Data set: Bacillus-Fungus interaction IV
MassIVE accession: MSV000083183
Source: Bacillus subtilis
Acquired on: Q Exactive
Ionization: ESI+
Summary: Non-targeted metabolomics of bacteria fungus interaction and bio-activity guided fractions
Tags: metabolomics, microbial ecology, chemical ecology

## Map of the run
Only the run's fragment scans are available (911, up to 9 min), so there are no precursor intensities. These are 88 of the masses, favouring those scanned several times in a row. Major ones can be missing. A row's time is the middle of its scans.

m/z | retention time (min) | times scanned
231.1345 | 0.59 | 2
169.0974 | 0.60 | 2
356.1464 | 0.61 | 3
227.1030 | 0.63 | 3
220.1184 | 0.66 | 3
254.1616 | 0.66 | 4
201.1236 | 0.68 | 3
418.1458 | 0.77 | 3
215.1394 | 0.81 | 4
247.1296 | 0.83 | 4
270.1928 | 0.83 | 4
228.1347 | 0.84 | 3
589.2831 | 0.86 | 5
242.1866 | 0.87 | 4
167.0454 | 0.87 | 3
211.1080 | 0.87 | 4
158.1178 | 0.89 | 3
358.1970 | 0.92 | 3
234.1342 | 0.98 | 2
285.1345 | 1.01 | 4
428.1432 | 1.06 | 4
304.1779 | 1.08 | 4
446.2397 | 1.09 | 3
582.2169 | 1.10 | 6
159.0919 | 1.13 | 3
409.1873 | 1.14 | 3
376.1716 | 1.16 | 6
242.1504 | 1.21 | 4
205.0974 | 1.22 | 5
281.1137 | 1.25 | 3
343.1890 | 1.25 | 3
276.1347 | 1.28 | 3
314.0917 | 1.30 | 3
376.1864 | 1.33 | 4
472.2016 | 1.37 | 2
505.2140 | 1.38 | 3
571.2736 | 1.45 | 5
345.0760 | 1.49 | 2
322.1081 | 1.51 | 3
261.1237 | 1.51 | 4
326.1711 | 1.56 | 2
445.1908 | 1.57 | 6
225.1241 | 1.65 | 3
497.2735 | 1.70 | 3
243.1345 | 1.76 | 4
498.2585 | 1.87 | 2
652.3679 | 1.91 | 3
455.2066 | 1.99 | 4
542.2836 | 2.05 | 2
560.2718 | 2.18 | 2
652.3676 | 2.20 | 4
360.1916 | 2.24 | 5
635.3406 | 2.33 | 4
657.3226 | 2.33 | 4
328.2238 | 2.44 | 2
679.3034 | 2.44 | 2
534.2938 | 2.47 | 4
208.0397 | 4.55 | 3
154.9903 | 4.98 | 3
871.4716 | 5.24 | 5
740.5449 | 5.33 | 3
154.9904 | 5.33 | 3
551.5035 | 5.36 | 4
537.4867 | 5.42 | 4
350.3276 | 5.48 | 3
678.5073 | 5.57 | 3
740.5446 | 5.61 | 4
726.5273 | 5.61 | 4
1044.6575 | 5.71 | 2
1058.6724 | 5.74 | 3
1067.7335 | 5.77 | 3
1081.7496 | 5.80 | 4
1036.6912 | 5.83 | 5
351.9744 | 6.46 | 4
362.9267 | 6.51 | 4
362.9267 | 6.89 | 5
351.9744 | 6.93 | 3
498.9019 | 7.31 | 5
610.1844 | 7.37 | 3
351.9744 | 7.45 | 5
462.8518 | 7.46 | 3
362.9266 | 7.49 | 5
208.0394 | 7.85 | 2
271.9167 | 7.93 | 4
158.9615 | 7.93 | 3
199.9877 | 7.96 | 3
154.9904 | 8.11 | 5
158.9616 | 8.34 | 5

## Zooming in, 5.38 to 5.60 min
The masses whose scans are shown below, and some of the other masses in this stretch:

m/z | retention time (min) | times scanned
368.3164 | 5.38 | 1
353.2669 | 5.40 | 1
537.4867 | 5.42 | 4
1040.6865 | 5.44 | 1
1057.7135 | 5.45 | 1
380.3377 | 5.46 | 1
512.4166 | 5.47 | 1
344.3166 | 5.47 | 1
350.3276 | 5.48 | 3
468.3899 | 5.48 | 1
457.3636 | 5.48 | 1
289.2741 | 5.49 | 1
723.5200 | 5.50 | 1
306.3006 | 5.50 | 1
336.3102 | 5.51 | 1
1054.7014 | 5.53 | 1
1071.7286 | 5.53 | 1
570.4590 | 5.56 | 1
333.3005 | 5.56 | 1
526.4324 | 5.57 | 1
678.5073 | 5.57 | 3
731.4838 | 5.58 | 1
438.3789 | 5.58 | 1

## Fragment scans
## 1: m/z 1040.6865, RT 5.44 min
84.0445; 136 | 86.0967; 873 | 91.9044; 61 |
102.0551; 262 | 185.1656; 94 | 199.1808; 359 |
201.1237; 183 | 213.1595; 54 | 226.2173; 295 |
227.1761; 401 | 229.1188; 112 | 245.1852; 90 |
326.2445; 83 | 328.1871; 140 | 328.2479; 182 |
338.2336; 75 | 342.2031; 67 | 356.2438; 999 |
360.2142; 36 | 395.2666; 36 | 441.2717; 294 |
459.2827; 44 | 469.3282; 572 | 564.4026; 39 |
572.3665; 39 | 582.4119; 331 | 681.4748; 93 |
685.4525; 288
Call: C52H94N7O14+; most likely C52H93N7O14 as [M+H]+. No structure assigned.
Peak formulas, by exact mass: m/z 459.2827 C21H39N4O7+; m/z 441.2717 C21H37N4O6+; m/z 328.2479 C18H34NO4+; m/z 326.2445 C17H32N3O3+; m/z 229.1188 C10H17N2O4+; m/z 227.1761 C12H23N2O2+; m/z 226.2173 C14H28NO+; m/z 213.1595 C11H21N2O2+; m/z 201.1237 C9H17N2O3+; m/z 199.1808 C11H23N2O+; m/z 185.1656 C10H21N2O+; m/z 102.0551 C4H8NO2+; m/z 86.0967 C5H12N+; m/z 84.0445 C4H6NO+
Ranked candidates for C52H93N7O14 [M+H]+: CC(C)CCCCCCCCC(O)CC(=O)NC(CCC(=O)O)C(=O)NC(CC(C)C)C(=O)NC(CC(C)C)C(=O)NC(C(=O)NC(CC(=O)O)C(=O)NC(CC(C)C)C(=O)NC(CC(C)C)C(=O)O)C(C)C: 0.14; Gageostatin A, CCC(C)CCCCCCCC(O)CC(=O)NC(CCC(=O)O)C(=O)NC(CC(C)C)C(=O)NC(CC(C)C)C(=O)NC(C(=O)NC(CC(=O)O)C(=O)NC(CC(C)C)C(=O)NC(CC(C)C)C(=O)O)C(C)C: 0.08; CCCCCCCCCCCC(O)CC(=O)NC(CCC(=O)O)C(=O)NC(CC(C)C)C(=O)NC(CC(C)C)C(=O)NC(C(=O)NC(CC(=O)O)C(=O)NC(CC(C)C)C(=O)NC(CC(C)C)C(=O)O)C(C)C: 0.07; other: 0.71

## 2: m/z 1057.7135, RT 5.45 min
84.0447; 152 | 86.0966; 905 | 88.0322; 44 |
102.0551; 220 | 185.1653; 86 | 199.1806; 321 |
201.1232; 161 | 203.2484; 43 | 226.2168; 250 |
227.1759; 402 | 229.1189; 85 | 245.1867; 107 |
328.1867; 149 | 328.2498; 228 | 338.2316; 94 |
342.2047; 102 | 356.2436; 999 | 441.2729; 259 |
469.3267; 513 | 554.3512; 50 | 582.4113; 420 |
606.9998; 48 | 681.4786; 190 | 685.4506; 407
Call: Appears at about the same time as scan 1, and together they fit one molecule, C52H93N7O14, as [M+H]+ there and [M+NH4]+ here. So this ion is probably C52H97N8O14+.
Peak formulas, by exact mass: m/z 582.4113 C31H56N3O7+; m/z 342.2047 C17H24N7O+; m/z 328.1867 C15H26N3O5+; m/z 245.1867 C12H25N2O3+; m/z 227.1759 C12H23N2O2+; m/z 226.2168 C14H28NO+; m/z 201.1232 C9H17N2O3+; m/z 199.1806 C11H23N2O+; m/z 185.1653 C10H21N2O+; m/z 102.0551 C4H8NO2+; m/z 86.0966 C5H12N+; m/z 84.0447 C4H6NO+
Ranked candidates for C52H93N7O14 [M+NH4]+: CC(C)CCCCCCCCC(O)CC(=O)NC(CCC(=O)O)C(=O)NC(CC(C)C)C(=O)NC(CC(C)C)C(=O)NC(C(=O)NC(CC(=O)O)C(=O)NC(CC(C)C)C(=O)NC(CC(C)C)C(=O)O)C(C)C: 0.10; CCCCCCCCCCCC(O)CC(=O)NC(CCC(=O)O)C(=O)NC(CC(C)C)C(=O)NC(CC(C)C)C(=O)NC(C(=O)NC(CC(=O)O)C(=O)NC(CC(C)C)C(=O)NC(CC(C)C)C(=O)O)C(C)C: 0.06; Gageostatin A, CCC(C)CCCCCCCC(O)CC(=O)NC(CCC(=O)O)C(=O)NC(CC(C)C)C(=O)NC(CC(C)C)C(=O)NC(C(=O)NC(CC(=O)O)C(=O)NC(CC(C)C)C(=O)NC(CC(C)C)C(=O)O)C(C)C: 0.04; other: 0.80

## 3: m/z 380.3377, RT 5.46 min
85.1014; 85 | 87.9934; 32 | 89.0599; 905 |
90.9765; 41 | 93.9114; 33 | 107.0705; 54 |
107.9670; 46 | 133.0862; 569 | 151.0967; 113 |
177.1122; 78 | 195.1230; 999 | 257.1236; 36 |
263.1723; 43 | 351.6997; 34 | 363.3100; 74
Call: Tentatively 3,6,9,12-Tetraoxatetracosan-1-ol, CCCCCCCCCCCCOCCOCCOCCOCCO or a related isomer (C20H42O5, [M+NH4]+).
Peak formulas, by exact mass: m/z 363.3100 C20H43O5+ loss of NH3; m/z 195.1230 C8H19O5+; m/z 151.0967 C6H15O4+; m/z 107.0705 C4H11O3+; m/z 85.1014 C6H13+

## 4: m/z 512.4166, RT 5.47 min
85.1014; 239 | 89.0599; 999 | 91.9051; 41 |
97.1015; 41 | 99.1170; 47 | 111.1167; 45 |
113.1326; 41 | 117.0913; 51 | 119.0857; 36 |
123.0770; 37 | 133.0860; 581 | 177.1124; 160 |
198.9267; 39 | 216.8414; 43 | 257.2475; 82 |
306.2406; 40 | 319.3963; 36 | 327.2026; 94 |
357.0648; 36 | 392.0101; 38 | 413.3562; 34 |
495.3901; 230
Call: Tentatively Dodecylheptaglycol, CCCCCCCCCCCCOCCOCCOCCOCCOCCOCCOCCO or a related isomer (C26H54O8, [M+NH4]+). Class: Organooxygen compounds.
Peak formulas, by exact mass: m/z 495.3901 C26H55O8+ loss of NH3; m/z 327.2026 C14H31O8+; m/z 257.2475 C16H33O2+; m/z 177.1124 C8H17O4+; m/z 133.0860 C6H13O3+; m/z 117.0913 C6H13O2+; m/z 113.1326 C8H17+; m/z 111.1167 C8H15+; m/z 99.1170 C7H15+; m/z 97.1015 C7H13+; m/z 89.0599 C4H9O2+; m/z 85.1014 C6H13+

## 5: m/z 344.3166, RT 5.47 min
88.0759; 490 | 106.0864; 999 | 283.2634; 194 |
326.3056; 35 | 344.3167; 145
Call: Likely N,N-bis(2-hydroxyethyl)hexadecanamide, CCCCCCCCCCCCCCCC(=O)N(CCO)CCO or a close isomer (C20H41NO3, [M+H]+).
Peak formulas, by exact mass: m/z 344.3167 precursor; m/z 283.2634 C18H35O2+ loss of C2H7NO; m/z 106.0864 C4H12NO2+; m/z 88.0759 C4H10NO+

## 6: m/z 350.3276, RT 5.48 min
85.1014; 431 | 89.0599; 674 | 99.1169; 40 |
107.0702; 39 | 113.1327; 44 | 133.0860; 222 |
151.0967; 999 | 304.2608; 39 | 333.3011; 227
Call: Tentatively 2-[2-(2-tridecoxyethoxy)ethoxy]ethanol, CCCCCCCCCCCCCOCCOCCOCCO or a related isomer (C19H40O4, [M+NH4]+). Class: Organooxygen compounds.
Peak formulas, by exact mass: m/z 333.3011 C19H41O4+ loss of NH3; m/z 151.0967 C6H15O4+; m/z 113.1327 C8H17+; m/z 99.1169 C7H15+; m/z 85.1014 C6H13+

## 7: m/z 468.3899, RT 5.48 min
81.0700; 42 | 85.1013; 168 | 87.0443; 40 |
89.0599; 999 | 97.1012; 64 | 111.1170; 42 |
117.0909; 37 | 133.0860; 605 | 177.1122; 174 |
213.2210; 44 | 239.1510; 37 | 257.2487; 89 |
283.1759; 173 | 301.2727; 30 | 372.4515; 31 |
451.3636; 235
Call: C24H54NO7+; most likely C24H50O7 as [M+NH4]+. No structure assigned.
Peak formulas, by exact mass: m/z 451.3636 C24H51O7+ loss of NH3; m/z 283.1759 C12H27O7+; m/z 257.2487 C16H33O2+; m/z 213.2210 C14H29O+; m/z 111.1170 C8H15+; m/z 97.1012 C7H13+; m/z 85.1013 C6H13+; m/z 81.0700 C6H9+
Ranked candidates for C24H50O7 [M+NH4]+: Hexaethylene glycol monododecyl ether, CCCCCCCCCCCCOCCOCCOCCOCCOCCOCCO: 0.38; CCCCCCCCCCC(C)OCCOCCOCCOCCOCCOCCO (in silico): 0.05; other: 0.57

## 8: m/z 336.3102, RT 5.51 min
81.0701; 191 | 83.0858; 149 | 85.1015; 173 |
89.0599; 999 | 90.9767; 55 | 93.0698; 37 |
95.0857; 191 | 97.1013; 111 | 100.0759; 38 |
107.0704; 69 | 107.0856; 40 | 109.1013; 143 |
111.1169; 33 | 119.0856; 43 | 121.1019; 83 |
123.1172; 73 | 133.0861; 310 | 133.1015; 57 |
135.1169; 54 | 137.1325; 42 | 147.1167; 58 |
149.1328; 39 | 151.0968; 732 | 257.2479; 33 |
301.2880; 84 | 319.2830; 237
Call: Likely Triethylene Glycol Monododecyl Ether, CCCCCCCCCCCCOCCOCCOCCO or a close isomer (C18H38O4, [M+NH4]+). Class: Organooxygen compounds.
Peak formulas, by exact mass: m/z 151.0968 C6H15O4+; m/z 147.1167 C11H15+; m/z 137.1325 C10H17+; m/z 135.1169 C10H15+; m/z 133.1015 C10H13+; m/z 123.1172 C9H15+; m/z 121.1019 C9H13+; m/z 119.0856 C9H11+; m/z 109.1013 C8H13+; m/z 107.0856 C8H11+; m/z 107.0704 C4H11O3+; m/z 97.1013 C7H13+; m/z 95.0857 C7H11+; m/z 85.1015 C6H13+; m/z 83.0858 C6H11+; m/z 81.0701 C6H9+

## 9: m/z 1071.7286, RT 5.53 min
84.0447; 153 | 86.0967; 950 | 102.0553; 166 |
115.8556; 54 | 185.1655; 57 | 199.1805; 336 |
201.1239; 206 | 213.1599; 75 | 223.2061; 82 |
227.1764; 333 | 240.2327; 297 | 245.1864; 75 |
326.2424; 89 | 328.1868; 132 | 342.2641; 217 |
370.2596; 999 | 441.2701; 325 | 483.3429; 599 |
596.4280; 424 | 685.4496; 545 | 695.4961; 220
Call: Tentatively CCC(C)CCCCCCCCC(O)CC(=O)NC(CCC(=O)O)C(=O)NC(CC(C)C)C(=O)NC(CC(C)C)C(=O)NC(C(=O)NC(CC(=O)O)C(=O)NC(CC(C)C)C(=O)NC(CC(C)C)C(=O)O)C(C)C or a related isomer (C53H95N7O14, [M+NH4]+). Class: Carboxylic acids and derivatives.
Peak formulas, by exact mass: m/z 596.4280 C32H58N3O7+; m/z 342.2641 C19H36NO4+; m/z 328.1868 C15H26N3O5+; m/z 245.1864 C12H25N2O3+; m/z 240.2327 C15H30NO+; m/z 227.1764 C12H23N2O2+; m/z 223.2061 C15H27O+; m/z 213.1599 C11H21N2O2+; m/z 201.1239 C9H17N2O3+; m/z 199.1805 C11H23N2O+; m/z 185.1655 C10H21N2O+; m/z 102.0553 C4H8NO2+; m/z 86.0967 C5H12N+; m/z 84.0447 C4H6NO+
Ranked candidates for C53H95N7O14 [M+NH4]+: CCC(C)CCCCCCCCC(O)CC(=O)NC(CCC(=O)O)C(=O)NC(CC(C)C)C(=O)NC(CC(C)C)C(=O)NC(C(=O)NC(CC(=O)O)C(=O)NC(CC(C)C)C(=O)NC(CC(C)C)C(=O)O)C(C)C: 0.20; CC(C)CCCCCCCCCC(O)CC(=O)NC(CCC(=O)O)C(=O)NC(CC(C)C)C(=O)NC(CC(C)C)C(=O)NC(C(=O)NC(CC(=O)O)C(=O)NC(CC(C)C)C(=O)NC(CC(C)C)C(=O)O)C(C)C: 0.10; Gageostatin B, CCC(C)CC(C)CCCCCC(O)CC(=O)NC(CCC(=O)O)C(=O)NC(CC(C)C)C(=O)NC(CC(C)C)C(=O)NC(C(=O)NC(CC(=O)O)C(=O)NC(CC(C)C)C(=O)NC(CC(C)C)C(=O)O)C(C)C: 0.05; other: 0.65

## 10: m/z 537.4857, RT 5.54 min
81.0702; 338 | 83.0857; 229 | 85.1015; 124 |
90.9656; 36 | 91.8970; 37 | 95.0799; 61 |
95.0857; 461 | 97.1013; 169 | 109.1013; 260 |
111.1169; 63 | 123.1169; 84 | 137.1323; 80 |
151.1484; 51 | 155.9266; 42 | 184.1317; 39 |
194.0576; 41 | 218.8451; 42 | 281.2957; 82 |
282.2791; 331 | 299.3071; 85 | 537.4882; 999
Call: Small ions: 151.1484 C11H19+, 137.1323 C10H17+, 123.1169 C9H15+, 111.1169 C8H15+, 109.1013 C8H13+, 97.1013 C7H13+, 95.0857 C7H11+, 85.1015 C6H13+, 83.0857 C6H11+, 81.0702 C6H9+. Formula: undetermined. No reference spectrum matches.

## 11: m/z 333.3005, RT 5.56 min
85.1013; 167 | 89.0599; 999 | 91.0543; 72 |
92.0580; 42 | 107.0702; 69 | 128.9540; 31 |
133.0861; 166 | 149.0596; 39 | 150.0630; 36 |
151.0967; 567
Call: Tentatively 2-[2-(2-tridecoxyethoxy)ethoxy]ethanol, CCCCCCCCCCCCCOCCOCCOCCO or a related isomer (C19H40O4, [M+H]+). Class: Organooxygen compounds.
Peak formulas, by exact mass: m/z 151.0967 C6H15O4+; m/z 107.0702 C4H11O3+; m/z 91.0543 C7H7+; m/z 85.1013 C6H13+

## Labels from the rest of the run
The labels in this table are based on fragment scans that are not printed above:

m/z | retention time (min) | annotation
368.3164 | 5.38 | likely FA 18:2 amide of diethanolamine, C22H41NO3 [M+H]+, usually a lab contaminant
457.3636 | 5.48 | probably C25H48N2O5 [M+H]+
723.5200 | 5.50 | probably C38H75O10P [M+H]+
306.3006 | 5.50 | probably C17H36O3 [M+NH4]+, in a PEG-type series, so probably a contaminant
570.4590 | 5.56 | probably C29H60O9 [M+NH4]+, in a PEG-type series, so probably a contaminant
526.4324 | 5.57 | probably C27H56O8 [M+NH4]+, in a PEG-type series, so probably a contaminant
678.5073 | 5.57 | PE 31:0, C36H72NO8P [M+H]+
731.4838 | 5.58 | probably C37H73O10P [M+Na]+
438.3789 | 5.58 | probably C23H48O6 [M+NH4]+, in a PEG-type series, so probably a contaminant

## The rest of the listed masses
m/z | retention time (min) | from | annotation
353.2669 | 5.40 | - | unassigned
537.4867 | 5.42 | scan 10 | unassigned
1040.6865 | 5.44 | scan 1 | probably C52H93N7O14 [M+H]+
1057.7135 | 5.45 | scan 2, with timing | probably [M+NH4]+ of the molecule that gives 1040.6865 (C52H93N7O14)
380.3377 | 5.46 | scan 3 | tentatively 3,6,9,12-Tetraoxatetracosan-1-ol or an isomer, C20H42O5 [M+NH4]+, usually a lab contaminant
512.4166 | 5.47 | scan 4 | tentatively Dodecylheptaglycol or an isomer, C26H54O8 [M+NH4]+, usually a lab contaminant
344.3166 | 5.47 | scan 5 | likely N,N-bis(2-hydroxyethyl)hexadecanamide or an isomer, C20H41NO3 [M+H]+, usually a lab contaminant
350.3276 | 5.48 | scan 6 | tentatively 2-[2-(2-tridecoxyethoxy)ethoxy]ethanol or an isomer, C19H40O4 [M+NH4]+, usually a lab contaminant
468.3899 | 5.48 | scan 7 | probably C24H50O7 [M+NH4]+
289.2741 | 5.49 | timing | probably [M+H]+ of the molecule that gives 306.3006 (C17H36O3), in a PEG-type series, so probably a contaminant
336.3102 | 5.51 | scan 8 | likely Triethylene Glycol Monododecyl Ether or an isomer, C18H38O4 [M+NH4]+, usually a lab contaminant
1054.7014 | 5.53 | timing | probably [M+H]+ of the molecule that gives 1071.7286 (C53H95N7O14)
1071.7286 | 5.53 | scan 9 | tentatively CCC(C)CCCCCCCCC(O)CC(=O)NC(CCC(=O)O)C(=O)NC(CC(C)C)C(=O)NC(CC(C)C)C(=O)NC(C(=O)NC(CC(=O)O)C(=O)NC(CC(C)C)C(=O)NC(CC(C)C)C(=O)O)C(C)C or an isomer, C53H95N7O14 [M+NH4]+
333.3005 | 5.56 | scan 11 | tentatively 2-[2-(2-tridecoxyethoxy)ethoxy]ethanol or an isomer, C19H40O4 [M+H]+, usually a lab contaminant

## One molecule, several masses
- At 5.44 min, 2 masses probably come from one molecule, C52H93N7O14: 1040.6865 [M+H]+ and 1057.7135 [M+NH4]+.
- At 5.50 min, 2 masses probably come from one molecule, C17H36O3, in a PEG-type series, so probably a contaminant: 306.3006 [M+NH4]+ and 289.2741 [M+H]+.
- At 5.53 min, 2 masses probably come from one molecule, tentatively CCC(C)CCCCCCCCC(O)CC(=O)NC(CCC(=O)O)C(=O)NC(CC(C)C)C(=O)NC(CC(C)C)C(=O)NC(C(=O)NC(CC(=O)O)C(=O)NC(CC(C)C)C(=O)NC(CC(C)C)C(=O)O)C(C)C or an isomer (C53H95N7O14): 1071.7286 [M+NH4]+ and 1054.7014 [M+H]+.